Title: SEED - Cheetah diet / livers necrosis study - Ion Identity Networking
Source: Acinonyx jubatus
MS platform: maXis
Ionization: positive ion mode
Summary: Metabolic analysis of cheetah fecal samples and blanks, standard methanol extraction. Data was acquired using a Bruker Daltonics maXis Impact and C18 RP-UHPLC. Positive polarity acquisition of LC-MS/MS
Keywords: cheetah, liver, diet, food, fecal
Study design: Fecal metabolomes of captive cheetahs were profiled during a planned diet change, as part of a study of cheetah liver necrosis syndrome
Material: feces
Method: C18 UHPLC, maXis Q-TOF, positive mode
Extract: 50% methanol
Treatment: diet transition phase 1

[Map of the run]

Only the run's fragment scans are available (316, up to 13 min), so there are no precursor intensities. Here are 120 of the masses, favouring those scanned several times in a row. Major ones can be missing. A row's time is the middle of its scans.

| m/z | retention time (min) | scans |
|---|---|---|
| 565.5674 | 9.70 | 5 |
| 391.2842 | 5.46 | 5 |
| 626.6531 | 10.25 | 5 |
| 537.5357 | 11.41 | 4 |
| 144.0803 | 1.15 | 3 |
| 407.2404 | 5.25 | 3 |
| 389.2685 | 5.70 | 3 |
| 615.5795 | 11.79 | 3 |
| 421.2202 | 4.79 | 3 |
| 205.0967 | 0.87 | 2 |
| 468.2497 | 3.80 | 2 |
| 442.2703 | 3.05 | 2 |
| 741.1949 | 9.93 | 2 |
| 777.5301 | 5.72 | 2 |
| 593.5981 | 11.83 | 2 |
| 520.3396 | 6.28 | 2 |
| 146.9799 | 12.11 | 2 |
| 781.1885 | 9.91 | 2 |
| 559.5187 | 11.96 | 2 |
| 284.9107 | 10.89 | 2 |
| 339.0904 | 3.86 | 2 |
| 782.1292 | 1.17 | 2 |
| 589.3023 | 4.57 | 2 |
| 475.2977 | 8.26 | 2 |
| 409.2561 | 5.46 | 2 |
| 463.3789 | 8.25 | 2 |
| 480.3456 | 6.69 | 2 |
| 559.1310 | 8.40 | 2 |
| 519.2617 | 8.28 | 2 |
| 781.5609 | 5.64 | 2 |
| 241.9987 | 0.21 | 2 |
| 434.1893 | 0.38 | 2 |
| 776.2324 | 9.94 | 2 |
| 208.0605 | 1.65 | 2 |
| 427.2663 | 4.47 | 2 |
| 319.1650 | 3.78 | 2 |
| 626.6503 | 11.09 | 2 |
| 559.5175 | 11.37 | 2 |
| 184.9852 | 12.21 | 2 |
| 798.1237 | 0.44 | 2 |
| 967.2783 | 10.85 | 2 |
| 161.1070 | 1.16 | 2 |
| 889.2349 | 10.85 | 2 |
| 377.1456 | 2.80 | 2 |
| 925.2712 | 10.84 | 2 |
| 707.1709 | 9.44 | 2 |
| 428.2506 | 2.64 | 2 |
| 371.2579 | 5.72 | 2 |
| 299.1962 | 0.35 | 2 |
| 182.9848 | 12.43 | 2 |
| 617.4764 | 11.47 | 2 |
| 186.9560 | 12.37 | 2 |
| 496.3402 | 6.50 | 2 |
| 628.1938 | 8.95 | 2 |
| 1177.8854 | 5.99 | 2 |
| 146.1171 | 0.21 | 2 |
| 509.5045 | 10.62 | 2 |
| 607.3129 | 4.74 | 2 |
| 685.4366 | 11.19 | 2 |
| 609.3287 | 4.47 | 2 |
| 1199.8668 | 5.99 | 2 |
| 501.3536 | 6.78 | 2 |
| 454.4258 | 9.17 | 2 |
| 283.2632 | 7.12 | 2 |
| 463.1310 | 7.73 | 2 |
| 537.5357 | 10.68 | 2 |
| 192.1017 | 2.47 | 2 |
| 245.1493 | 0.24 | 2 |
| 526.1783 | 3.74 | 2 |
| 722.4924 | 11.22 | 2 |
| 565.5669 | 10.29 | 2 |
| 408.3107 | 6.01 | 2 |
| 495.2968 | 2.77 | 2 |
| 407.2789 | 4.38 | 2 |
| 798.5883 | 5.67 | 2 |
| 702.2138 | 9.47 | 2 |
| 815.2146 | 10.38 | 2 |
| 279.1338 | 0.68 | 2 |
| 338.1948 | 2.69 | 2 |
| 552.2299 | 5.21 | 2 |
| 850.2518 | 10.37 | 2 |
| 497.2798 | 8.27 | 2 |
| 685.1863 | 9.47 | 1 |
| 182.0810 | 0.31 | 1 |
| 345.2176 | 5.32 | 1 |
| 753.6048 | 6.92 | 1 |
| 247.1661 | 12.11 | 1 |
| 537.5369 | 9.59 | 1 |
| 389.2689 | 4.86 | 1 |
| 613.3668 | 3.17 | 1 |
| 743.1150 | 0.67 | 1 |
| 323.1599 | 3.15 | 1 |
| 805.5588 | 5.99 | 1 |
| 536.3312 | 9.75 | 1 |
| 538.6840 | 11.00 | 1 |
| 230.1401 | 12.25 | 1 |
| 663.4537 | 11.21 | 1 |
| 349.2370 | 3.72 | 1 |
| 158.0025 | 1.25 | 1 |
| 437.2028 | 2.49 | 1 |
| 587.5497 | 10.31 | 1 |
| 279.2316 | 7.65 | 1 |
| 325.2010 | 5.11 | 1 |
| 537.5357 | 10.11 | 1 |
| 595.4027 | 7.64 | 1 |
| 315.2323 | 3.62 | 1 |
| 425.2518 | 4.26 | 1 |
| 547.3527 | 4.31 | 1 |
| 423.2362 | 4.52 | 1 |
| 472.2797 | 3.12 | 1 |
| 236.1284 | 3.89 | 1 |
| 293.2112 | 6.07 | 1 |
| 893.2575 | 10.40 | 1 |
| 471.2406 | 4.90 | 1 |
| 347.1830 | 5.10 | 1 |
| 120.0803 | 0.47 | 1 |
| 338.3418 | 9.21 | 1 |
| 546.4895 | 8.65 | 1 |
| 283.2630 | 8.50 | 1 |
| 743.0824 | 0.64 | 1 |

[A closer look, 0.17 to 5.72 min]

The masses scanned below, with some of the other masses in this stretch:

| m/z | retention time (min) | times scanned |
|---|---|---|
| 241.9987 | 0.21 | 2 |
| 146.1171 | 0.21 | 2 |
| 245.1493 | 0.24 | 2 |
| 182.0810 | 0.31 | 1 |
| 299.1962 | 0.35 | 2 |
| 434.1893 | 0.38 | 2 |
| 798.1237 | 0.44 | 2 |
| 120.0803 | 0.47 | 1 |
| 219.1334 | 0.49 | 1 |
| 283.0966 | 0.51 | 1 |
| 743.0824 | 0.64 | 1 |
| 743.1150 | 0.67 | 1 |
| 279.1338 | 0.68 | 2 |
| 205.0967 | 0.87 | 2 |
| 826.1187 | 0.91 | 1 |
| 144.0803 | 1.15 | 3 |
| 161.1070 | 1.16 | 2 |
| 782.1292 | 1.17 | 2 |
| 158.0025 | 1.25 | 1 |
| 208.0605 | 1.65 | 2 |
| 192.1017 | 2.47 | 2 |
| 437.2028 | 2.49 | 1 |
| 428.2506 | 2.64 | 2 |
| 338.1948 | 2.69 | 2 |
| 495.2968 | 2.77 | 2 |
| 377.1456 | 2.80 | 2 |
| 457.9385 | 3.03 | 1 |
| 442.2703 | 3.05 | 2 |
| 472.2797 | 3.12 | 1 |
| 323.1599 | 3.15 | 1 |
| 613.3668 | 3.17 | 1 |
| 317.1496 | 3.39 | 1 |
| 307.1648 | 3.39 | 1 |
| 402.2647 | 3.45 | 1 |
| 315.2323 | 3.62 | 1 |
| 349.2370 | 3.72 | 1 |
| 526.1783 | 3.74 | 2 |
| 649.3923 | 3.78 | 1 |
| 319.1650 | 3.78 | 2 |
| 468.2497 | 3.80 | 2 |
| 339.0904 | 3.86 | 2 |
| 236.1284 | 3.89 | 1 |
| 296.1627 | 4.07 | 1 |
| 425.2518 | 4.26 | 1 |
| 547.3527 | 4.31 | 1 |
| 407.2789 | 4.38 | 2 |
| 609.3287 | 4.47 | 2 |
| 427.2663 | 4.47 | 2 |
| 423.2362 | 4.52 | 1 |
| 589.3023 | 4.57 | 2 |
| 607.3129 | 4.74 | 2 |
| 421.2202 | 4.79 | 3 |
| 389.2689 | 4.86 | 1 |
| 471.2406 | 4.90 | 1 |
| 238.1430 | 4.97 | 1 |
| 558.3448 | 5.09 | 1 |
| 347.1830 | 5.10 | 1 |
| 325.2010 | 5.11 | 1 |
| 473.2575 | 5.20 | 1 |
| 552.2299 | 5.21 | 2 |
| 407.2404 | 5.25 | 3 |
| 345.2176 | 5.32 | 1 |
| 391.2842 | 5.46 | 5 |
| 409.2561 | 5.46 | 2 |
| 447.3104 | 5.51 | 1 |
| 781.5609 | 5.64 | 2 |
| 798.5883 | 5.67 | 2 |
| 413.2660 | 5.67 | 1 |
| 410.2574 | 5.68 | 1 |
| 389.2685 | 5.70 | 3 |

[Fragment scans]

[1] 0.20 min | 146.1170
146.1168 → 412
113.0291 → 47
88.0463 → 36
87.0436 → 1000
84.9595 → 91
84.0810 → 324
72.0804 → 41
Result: [M]+ of C7H16NO2; best candidate, uncertain: Acetylcholine, CC(=O)OCC[N+](C)(C)C.
Fragment ions:
m/z 72.0804 C4H10N+
m/z 84.0810 C5H10N+
m/z 87.0436 C4H7O2+
m/z 146.1168 C7H16NO2+ precursor
Possible structures for C7H16NO2 [M]+ (probability):
Acetylcholine, CC(=O)OCC[N+](C)(C)C: 56%
Deoxycarnitine, C[N+](C)(C)CCCC(=O)O: 9%
none of these: 35%

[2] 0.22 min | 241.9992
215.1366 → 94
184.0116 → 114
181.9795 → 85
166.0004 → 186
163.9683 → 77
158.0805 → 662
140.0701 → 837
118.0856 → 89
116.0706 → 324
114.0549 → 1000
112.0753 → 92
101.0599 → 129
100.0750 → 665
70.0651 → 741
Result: Likely inorganic or metal-containing ion. This scan alone may not settle the call.

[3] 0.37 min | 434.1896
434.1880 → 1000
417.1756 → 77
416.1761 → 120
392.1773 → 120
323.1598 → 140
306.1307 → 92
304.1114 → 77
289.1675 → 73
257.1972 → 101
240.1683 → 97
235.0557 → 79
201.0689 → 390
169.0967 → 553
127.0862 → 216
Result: Ion C17H32N5O4S2+, likely [M+H]+ of C17H31N5O4S2; structure open. Class: Carboxylic acids and derivatives.
Fragment ions:
m/z 127.0862 C6H11N2O+
m/z 169.0967 C8H13N2O2+
m/z 235.0557 C8H15N2O2S2+
m/z 257.1972 C12H25N4O2+
m/z 289.1675 C12H25N4O2S+
m/z 306.1307 C12H24N3O2S2+
m/z 392.1773 C15H30N5O3S2+
m/z 416.1761 C17H30N5O3S2+
m/z 434.1880 C17H32N5O4S2+ precursor

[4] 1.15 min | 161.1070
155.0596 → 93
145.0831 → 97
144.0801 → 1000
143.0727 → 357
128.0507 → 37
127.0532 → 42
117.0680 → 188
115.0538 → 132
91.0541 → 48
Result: Likely Tryptamine, NCCc1c[nH]c2ccccc12 (C10H12N2, [M+H]+). Class: Indoles and derivatives.
Fragment ions:
m/z 91.0541 C7H7+
m/z 115.0538 C9H7+
m/z 143.0727 C10H9N+•
m/z 144.0801 C10H10N+
Possible structures for C10H12N2 [M+H]+ (probability):
Tryptamine, NCCc1c[nH]c2ccccc12: 83%
none of these: 17%

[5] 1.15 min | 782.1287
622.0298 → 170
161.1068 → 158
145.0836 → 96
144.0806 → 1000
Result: Low-mass fragments fit 161.1068 C10H13N2+, 144.0806 C10H10N+. No formula scored well. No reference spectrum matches.

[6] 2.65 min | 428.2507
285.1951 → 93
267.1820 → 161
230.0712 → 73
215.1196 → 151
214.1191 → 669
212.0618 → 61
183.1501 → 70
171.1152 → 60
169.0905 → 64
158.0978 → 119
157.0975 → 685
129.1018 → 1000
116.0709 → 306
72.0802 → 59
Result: [M+H]+ of C19H33N5O6; a weak lead is CC(C)C(NC(=O)CN)C(=O)NCC(=O)NC(C(=O)N1CCCC1C(=O)O)C(C)C or something close to it. Class: Polypeptides.
Fragment ions:
m/z 72.0802 C4H10N+
m/z 116.0709 C5H10NO2+
m/z 129.1018 C6H13N2O+
m/z 157.0975 C7H13N2O2+
m/z 230.0712 C15H8N3+
m/z 285.1951 C18H25N2O+

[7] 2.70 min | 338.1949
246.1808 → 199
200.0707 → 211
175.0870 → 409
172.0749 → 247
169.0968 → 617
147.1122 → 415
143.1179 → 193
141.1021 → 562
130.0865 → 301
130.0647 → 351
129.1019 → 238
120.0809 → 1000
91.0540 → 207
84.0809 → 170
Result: Tentative composition C16H29NNaO5+. This ion alone may not settle the call. Much of the strong signal is not assigned to this ion.

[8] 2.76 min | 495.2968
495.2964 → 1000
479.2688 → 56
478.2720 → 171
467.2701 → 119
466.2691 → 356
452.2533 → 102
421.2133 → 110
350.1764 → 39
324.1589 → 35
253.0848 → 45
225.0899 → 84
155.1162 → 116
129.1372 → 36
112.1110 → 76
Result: Ion C28H39N4O4+, likely [M+H]+ of C28H38N4O4; structure open. Class: Macrolactams.
Fragment ions:
m/z 112.1110 C7H14N+
m/z 225.0899 C15H13O2+
m/z 253.0848 C16H13O3+
m/z 324.1589 C20H22NO3+
m/z 350.1764 C25H22N2+•
m/z 421.2133 C25H29N2O4+
m/z 452.2533 C26H34N3O4+
m/z 466.2691 C27H36N3O4+
m/z 495.2964 C28H39N4O4+ precursor
Possible structures for C28H38N4O4 [M+H]+ (probability):
O=C1CC2NCCCNCCCCN(CCCN1)C(=O)CCc1ccc(O)c(c1)Oc1ccc2cc1 (in silico): 17%
none of these: 83%

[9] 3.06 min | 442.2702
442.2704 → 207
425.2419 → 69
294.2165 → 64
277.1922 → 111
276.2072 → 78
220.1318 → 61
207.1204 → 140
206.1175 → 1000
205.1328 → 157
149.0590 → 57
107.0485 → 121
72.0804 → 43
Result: Ion C25H36N3O4+, likely [M+H]+ of C25H35N3O4; structure open. Class: Phenols.
Fragment ions:
m/z 72.0804 C4H10N+
m/z 107.0485 C7H7O+
m/z 149.0590 C9H9O2+
m/z 205.1328 C12H17N2O+
m/z 206.1175 C12H16NO2+
m/z 220.1318 C13H18NO2+
m/z 276.2072 C16H26N3O+
m/z 294.2165 C16H28N3O2+
m/z 425.2419 C25H33N2O4+
m/z 442.2704 C25H36N3O4+ precursor
Possible structures for C25H35N3O4 [M+H]+ (probability):
NCCCCN(CCCNC(=O)CCc1ccc(O)cc1)C(=O)CCc1ccc(O)cc1 (in silico): 11%
O=C(CCc1ccc(O)cc1)NCCCCNCCCNC(=O)CCc1ccc(O)cc1 (in silico): 5%
none of these: 84%

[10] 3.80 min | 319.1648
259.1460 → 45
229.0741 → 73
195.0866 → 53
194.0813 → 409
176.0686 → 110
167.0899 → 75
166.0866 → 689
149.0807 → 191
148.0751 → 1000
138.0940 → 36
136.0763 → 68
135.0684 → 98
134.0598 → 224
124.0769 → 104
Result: Ion C17H23N2O4+, likely [M+H]+ of C17H22N2O4; structure open.
Fragment ions:
m/z 134.0598 C8H8NO+
m/z 136.0763 C8H10NO+
m/z 148.0751 C9H10NO+
m/z 166.0866 C9H12NO2+
m/z 194.0813 C10H12NO3+

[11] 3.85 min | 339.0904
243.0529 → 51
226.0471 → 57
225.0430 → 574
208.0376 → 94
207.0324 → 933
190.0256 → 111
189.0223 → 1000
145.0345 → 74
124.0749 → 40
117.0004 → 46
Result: Likely siloxane background ion.

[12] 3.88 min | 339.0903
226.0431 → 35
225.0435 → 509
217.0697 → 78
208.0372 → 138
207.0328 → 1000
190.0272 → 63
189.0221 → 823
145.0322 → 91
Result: Likely siloxane background ion.

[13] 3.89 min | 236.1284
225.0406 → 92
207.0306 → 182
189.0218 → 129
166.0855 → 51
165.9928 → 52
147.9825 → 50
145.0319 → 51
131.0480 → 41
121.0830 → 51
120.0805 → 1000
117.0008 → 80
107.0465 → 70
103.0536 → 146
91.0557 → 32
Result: Tentative composition C13H18NO3+. This spectrum alone may not be enough to confirm it.
Fragment ions:
m/z 103.0536 C8H7+
m/z 120.0805 C8H10N+
m/z 131.0480 C9H7O+
m/z 166.0855 C9H12NO2+
Possible structures for C13H17NO3 [M+H]+ (probability):
Phe-C4:0, CCCC(=O)NC(Cc1ccccc1)C(=O)O: 36%
2-(2-methylpropanoylamino)-3-phenylpropanoic acid, CC(C)C(=O)NC(Cc1ccccc1)C(=O)O: 4%
none of these: 60%

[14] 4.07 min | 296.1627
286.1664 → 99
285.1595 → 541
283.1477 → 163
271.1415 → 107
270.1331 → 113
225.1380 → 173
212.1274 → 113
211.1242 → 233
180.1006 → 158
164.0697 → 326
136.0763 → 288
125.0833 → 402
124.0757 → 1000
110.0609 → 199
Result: Low-mass fragments fit 124.0757 C7H10NO+. No formula scored well. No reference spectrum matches.

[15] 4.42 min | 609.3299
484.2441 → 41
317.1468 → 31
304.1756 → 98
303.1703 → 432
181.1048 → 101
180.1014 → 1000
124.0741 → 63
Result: Ion C33H45N4O7+, likely [M+H]+ of C33H44N4O7; structure open. Class: Tetrapyrroles and derivatives.
Fragment ions:
m/z 180.1014 C10H14NO2+
m/z 303.1703 C17H23N2O3+
m/z 484.2441 C26H34N3O6+

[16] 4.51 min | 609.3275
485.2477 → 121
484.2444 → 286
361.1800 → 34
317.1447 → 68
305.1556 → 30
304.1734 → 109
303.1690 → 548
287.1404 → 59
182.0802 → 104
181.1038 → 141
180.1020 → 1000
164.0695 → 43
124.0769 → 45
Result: Ion C33H45N4O7+, likely [M+H]+ of C33H44N4O7; structure open. Class: Tetrapyrroles and derivatives.
Fragment ions:
m/z 164.0695 C9H10NO2+
m/z 180.1020 C10H14NO2+
m/z 182.0802 C9H12NO3+
m/z 303.1690 C17H23N2O3+
m/z 317.1447 C12H21N4O6+
m/z 484.2444 C26H34N3O6+

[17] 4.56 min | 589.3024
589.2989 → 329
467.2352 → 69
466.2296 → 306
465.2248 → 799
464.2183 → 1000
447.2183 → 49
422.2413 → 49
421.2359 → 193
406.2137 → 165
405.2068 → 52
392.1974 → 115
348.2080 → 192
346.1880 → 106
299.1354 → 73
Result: Ion C33H41N4O6+, likely [M+H]+ of C33H40N4O6; structure open. Class: Tetrapyrroles and derivatives.
Fragment ions:
m/z 346.1880 C19H26N2O4+•
m/z 405.2068 C26H29O4+
m/z 589.2989 C33H41N4O6+ precursor
Possible structures for C33H40N4O6 [M+H]+ (probability):
CC=C1C(=CC2=NC(=Cc3[nH]c(CC4NC(=O)C(CC)=C4C)c(C)c3CCC(=O)O)C(CCC(=O)O)=C2C)NC(=O)C1C (in silico): 13%
none of these: 87%

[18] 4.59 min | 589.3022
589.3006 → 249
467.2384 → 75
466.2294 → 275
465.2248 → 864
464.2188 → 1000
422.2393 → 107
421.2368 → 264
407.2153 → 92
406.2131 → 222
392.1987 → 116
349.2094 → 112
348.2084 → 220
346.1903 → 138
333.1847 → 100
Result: Ion C33H41N4O6+, likely [M+H]+ of C33H40N4O6; structure open. Class: Tetrapyrroles and derivatives.
Fragment ions:
m/z 333.1847 C23H25O2+
m/z 346.1903 C22H24N3O+
m/z 348.2084 C24H28O2+•
m/z 465.2248 C28H33O6+
m/z 589.3006 C33H41N4O6+ precursor
Possible structures for C33H40N4O6 [M+H]+ (probability):
CC=C1C(=CC2=NC(=Cc3[nH]c(CC4NC(=O)C(CC)=C4C)c(C)c3CCC(=O)O)C(CCC(=O)O)=C2C)NC(=O)C1C (in silico): 13%
none of these: 87%

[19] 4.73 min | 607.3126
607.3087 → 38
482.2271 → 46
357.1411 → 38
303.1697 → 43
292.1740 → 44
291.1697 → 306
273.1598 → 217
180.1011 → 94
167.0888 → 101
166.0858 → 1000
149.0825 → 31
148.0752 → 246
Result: Ion C33H43N4O7+, likely [M+H]+ of C33H42N4O7; structure open. Class: Tetrapyrroles and derivatives.
Fragment ions:
m/z 148.0752 C9H10NO+
m/z 166.0858 C9H12NO2+
m/z 180.1011 C10H14NO2+
m/z 273.1598 C16H21N2O2+
m/z 291.1697 C16H23N2O3+
m/z 303.1697 C17H23N2O3+
m/z 482.2271 C26H32N3O6+
m/z 607.3087 C33H43N4O7+ precursor

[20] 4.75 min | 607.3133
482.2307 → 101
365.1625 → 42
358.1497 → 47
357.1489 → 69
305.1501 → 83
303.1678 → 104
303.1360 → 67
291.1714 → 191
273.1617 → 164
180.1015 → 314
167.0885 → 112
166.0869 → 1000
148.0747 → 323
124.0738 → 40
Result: Ion C33H43N4O7+, likely [M+H]+ of C33H42N4O7; structure open.

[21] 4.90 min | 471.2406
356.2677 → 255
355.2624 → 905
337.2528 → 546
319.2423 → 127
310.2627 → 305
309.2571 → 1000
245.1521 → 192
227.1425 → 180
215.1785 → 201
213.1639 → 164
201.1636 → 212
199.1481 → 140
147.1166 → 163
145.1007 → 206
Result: Ion C24H39O7S+, likely [M+H]+ of C24H38O7S; structure open. Class: Steroids and steroid derivatives.
Fragment ions:
m/z 145.1007 C11H13+
m/z 147.1166 C11H15+
m/z 199.1481 C15H19+
m/z 201.1636 C15H21+
m/z 213.1639 C16H21+
m/z 215.1785 C16H23+
m/z 227.1425 C16H19O+
m/z 245.1521 C16H21O2+
m/z 309.2571 C23H33+
Possible structures for C24H38O7S [M+H]+ (probability):
CC(CCC(=O)O)C1CCC2C3CCC4CC(OS(=O)(=O)O)CCC4(C)C3CC(=O)C12C (in silico): 13%
none of these: 87%

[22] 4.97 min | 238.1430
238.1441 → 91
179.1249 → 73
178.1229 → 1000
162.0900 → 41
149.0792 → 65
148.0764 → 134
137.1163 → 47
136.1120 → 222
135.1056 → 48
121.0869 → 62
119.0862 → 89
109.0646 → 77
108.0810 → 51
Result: Ion C13H20NO3+, likely [M+H]+ of C13H19NO3; structure open. This scan alone may not settle the call.
Fragment ions:
m/z 108.0810 C7H10N+
m/z 109.0646 C7H9O+
m/z 119.0862 C9H11+
m/z 136.1120 C9H14N+
m/z 162.0900 C10H12NO+
m/z 178.1229 C11H16NO+
m/z 238.1441 C13H20NO3+ precursor

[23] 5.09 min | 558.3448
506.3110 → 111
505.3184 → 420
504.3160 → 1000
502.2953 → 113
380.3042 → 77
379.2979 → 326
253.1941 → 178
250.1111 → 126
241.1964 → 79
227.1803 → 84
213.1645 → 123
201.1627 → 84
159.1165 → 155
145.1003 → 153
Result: Ion C29H52NO7S+, likely [M+H]+ of C29H51NO7S; structure open. Class: Steroids and steroid derivatives.
Fragment ions:
m/z 145.1003 C11H13+
m/z 159.1165 C12H15+
m/z 201.1627 C15H21+
m/z 250.1111 C10H20NO4S+
m/z 253.1941 C19H25+
m/z 379.2979 C27H39O+
m/z 506.3110 C25H48NO7S+
Possible structures for C29H51NO7S [M+H]+ (probability):
CC(CCCC(C)C1CCC2C3C(O)CC4CC(O)CCC4(C)C3CC(O)C12C)C(=O)NCCS(=O)(=O)O: 44%
none of these: 56%

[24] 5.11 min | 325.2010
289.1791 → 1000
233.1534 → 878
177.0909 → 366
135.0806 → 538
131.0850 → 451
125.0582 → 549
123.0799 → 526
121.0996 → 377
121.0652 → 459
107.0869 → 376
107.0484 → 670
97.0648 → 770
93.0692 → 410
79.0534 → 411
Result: Tentative composition C18H29O5+. This spectrum alone may not be enough to confirm it.
Fragment ions:
m/z 79.0534 C6H7+
m/z 93.0692 C7H9+
m/z 97.0648 C6H9O+
m/z 107.0484 C7H7O+
m/z 121.0652 C8H9O+
m/z 123.0799 C8H11O+
m/z 131.0850 C10H11+
m/z 135.0806 C9H11O+
m/z 177.0909 C11H13O2+
m/z 233.1534 C15H21O2+
m/z 289.1791 C18H25O3+

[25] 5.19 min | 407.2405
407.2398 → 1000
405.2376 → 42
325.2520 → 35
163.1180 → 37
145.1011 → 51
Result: Tentative composition C21H36NaO6+. This scan alone may not settle the call.

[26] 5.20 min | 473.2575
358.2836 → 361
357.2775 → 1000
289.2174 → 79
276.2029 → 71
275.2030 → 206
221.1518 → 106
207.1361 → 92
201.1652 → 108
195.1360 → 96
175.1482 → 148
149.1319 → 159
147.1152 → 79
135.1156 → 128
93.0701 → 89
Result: Tentative composition C24H41O7S+. This ion alone may not settle the call. Much of the strong signal is not assigned to this ion.

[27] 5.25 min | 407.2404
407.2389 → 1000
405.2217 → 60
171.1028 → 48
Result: Tentative composition C21H36NaO6+. This scan alone may not settle the call.

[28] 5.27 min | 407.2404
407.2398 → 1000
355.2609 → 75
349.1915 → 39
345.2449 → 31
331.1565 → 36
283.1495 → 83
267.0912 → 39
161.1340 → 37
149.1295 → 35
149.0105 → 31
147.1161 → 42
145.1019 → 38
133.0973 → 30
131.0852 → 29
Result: Tentative composition C21H36NaO6+.

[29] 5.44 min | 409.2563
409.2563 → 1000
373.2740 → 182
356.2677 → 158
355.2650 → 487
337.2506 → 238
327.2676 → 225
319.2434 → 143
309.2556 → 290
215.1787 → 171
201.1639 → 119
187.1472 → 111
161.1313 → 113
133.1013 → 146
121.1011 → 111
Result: Low-mass fragments fit 161.1313 C12H17+, 133.1013 C10H13+, 121.1011 C9H13+. No formula scored well. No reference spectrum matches.

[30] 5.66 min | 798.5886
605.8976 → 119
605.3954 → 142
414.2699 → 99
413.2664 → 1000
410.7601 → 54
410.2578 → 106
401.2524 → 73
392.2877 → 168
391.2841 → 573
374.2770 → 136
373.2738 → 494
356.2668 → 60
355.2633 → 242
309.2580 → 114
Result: Tentative composition C48H80NO8+. This ion alone may not settle the call.
Fragment ions:
m/z 309.2580 C23H33+
m/z 355.2633 C24H35O2+
m/z 373.2738 C24H37O3+
m/z 391.2841 C24H39O4+
m/z 401.2524 C21H37O7+
m/z 410.2578 C30H34O+•
m/z 413.2664 C26H37O4+

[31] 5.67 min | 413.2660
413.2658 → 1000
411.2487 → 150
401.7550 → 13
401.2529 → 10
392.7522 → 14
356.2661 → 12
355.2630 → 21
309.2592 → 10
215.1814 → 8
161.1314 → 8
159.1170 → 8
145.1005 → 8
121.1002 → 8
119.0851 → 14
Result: Composition C24H38NaO4+; not identified further.

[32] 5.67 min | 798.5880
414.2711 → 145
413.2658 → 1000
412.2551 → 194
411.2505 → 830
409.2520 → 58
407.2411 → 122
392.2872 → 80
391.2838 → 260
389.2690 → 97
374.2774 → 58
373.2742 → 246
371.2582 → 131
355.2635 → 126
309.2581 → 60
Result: [2M+NH4]+ of C24H38O4; a weak lead is 3a,7k-chenodeoxy-cholic-acid, CC(CCC(=O)O)C1CCC2C3C(=O)CC4CC(O)CCC4(C)C3CCC12C or something close to it. Class: Steroids and steroid derivatives. This ion alone may not settle the call.
Fragment ions:
m/z 309.2581 C23H33+
m/z 355.2635 C24H35O2+
m/z 371.2582 C24H35O3+
m/z 373.2742 C24H37O3+
m/z 389.2690 C24H37O4+
m/z 391.2838 C24H39O4+
m/z 407.2411 C23H35O6+
m/z 409.2520 C30H33O+
m/z 411.2505 C26H35O4+
m/z 413.2658 C26H37O4+

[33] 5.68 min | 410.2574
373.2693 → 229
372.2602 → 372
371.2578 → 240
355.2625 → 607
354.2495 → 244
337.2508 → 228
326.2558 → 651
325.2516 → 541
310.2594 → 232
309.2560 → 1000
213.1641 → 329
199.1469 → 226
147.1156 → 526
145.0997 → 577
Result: Low-mass fragments fit 147.1156 C11H15+. No formula scored well. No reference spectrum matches.

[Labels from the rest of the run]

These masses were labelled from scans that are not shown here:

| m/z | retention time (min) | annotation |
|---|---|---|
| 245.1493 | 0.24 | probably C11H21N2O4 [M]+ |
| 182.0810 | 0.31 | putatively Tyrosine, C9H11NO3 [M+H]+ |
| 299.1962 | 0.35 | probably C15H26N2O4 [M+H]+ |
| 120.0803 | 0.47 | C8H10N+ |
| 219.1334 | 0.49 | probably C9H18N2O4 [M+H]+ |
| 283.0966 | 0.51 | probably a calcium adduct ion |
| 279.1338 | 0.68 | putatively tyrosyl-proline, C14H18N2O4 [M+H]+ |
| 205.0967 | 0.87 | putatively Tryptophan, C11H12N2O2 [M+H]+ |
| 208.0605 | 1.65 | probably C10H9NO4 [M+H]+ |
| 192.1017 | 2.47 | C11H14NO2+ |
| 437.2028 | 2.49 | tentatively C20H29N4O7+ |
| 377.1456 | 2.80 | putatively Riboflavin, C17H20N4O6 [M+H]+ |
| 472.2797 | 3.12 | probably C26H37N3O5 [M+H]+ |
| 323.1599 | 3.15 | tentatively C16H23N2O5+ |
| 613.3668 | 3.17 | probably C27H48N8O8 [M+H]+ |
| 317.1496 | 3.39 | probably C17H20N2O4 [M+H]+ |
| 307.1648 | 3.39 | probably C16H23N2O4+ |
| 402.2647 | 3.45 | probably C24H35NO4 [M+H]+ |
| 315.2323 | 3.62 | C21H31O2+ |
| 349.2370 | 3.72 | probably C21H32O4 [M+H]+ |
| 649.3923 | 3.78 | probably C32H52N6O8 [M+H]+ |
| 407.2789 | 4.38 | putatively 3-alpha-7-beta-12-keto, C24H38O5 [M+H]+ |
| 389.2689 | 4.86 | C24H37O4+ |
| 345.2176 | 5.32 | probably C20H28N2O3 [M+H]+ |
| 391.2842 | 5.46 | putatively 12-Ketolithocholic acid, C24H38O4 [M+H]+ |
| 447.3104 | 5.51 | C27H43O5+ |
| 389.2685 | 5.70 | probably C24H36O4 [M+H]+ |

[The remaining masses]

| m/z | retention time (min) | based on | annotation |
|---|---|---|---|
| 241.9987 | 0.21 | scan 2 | probably an inorganic or metal-containing ion |
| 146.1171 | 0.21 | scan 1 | tentatively Acetylcholine, C7H16NO2 [M]+ |
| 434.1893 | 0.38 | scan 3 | probably C17H31N5O4S2 [M+H]+ |
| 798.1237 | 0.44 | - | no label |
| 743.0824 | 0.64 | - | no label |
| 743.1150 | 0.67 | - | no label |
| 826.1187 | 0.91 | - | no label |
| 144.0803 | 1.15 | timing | probably [M+H-NH3]+ of the molecule that gives 161.1070 (likely Tryptamine) |
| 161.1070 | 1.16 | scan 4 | likely Tryptamine, C10H12N2 [M+H]+ |
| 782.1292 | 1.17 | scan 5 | no label |
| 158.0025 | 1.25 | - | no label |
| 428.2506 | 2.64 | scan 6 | tentatively CC(C)C(NC(=O)CN)C(=O)NCC(=O)NC(C(=O)N1CCCC1C(=O)O)C(C)C or an isomer, C19H33N5O6 [M+H]+ |
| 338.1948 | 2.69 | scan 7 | tentatively C16H29NNaO5+ (the spectrum may be mixed) |
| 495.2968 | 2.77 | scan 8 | probably C28H38N4O4 [M+H]+ |
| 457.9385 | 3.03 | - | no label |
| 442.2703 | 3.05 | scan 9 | probably C25H35N3O4 [M+H]+ |
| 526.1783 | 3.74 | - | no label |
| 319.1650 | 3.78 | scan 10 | probably C17H22N2O4 [M+H]+ |
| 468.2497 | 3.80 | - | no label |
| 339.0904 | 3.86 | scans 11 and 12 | probably a siloxane background ion |
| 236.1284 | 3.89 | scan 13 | tentatively C13H18NO3+ |
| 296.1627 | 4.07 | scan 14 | no label |
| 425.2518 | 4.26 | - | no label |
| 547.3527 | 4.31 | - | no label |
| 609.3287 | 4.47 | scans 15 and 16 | probably C33H44N4O7 [M+H]+ |
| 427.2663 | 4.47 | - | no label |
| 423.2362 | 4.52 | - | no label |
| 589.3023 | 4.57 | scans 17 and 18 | probably C33H40N4O6 [M+H]+ |
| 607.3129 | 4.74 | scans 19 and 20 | probably C33H42N4O7 [M+H]+ |
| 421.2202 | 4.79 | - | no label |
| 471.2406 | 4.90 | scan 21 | probably C24H38O7S [M+H]+ |
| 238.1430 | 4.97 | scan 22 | probably C13H19NO3 [M+H]+ |
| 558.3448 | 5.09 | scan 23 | probably C29H51NO7S [M+H]+ |
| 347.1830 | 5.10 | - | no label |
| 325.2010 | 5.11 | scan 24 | tentatively C18H29O5+ |
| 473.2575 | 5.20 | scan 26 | tentatively C24H41O7S+ (the spectrum may be mixed) |
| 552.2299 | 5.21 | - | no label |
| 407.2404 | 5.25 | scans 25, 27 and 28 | tentatively C21H36NaO6+ |
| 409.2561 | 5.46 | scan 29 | no label |
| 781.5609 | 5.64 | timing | probably [2M+H]+ of the molecule that gives 798.5883 (tentatively 3a,7k-chenodeoxy-cholic-acid or an isomer) |
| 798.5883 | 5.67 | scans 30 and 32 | tentatively 3a,7k-chenodeoxy-cholic-acid or an isomer, C24H38O4 [2M+NH4]+ |
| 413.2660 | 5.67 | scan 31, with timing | probably [M+Na]+ of the molecule that gives 798.5883 (tentatively 3a,7k-chenodeoxy-cholic-acid or an isomer) |
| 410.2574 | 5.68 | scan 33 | no label |

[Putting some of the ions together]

- At 1.16 min, 2 masses probably come from one molecule, likely Tryptamine (C10H12N2): 161.1070 [M+H]+ and 144.0803 [M+H-NH3]+.
- At 5.67 min, 3 masses probably come from one molecule, tentatively 3a,7k-chenodeoxy-cholic-acid or an isomer (C24H38O4): 798.5883 [2M+NH4]+, 413.2660 [M+Na]+ and 781.5609 [2M+H]+.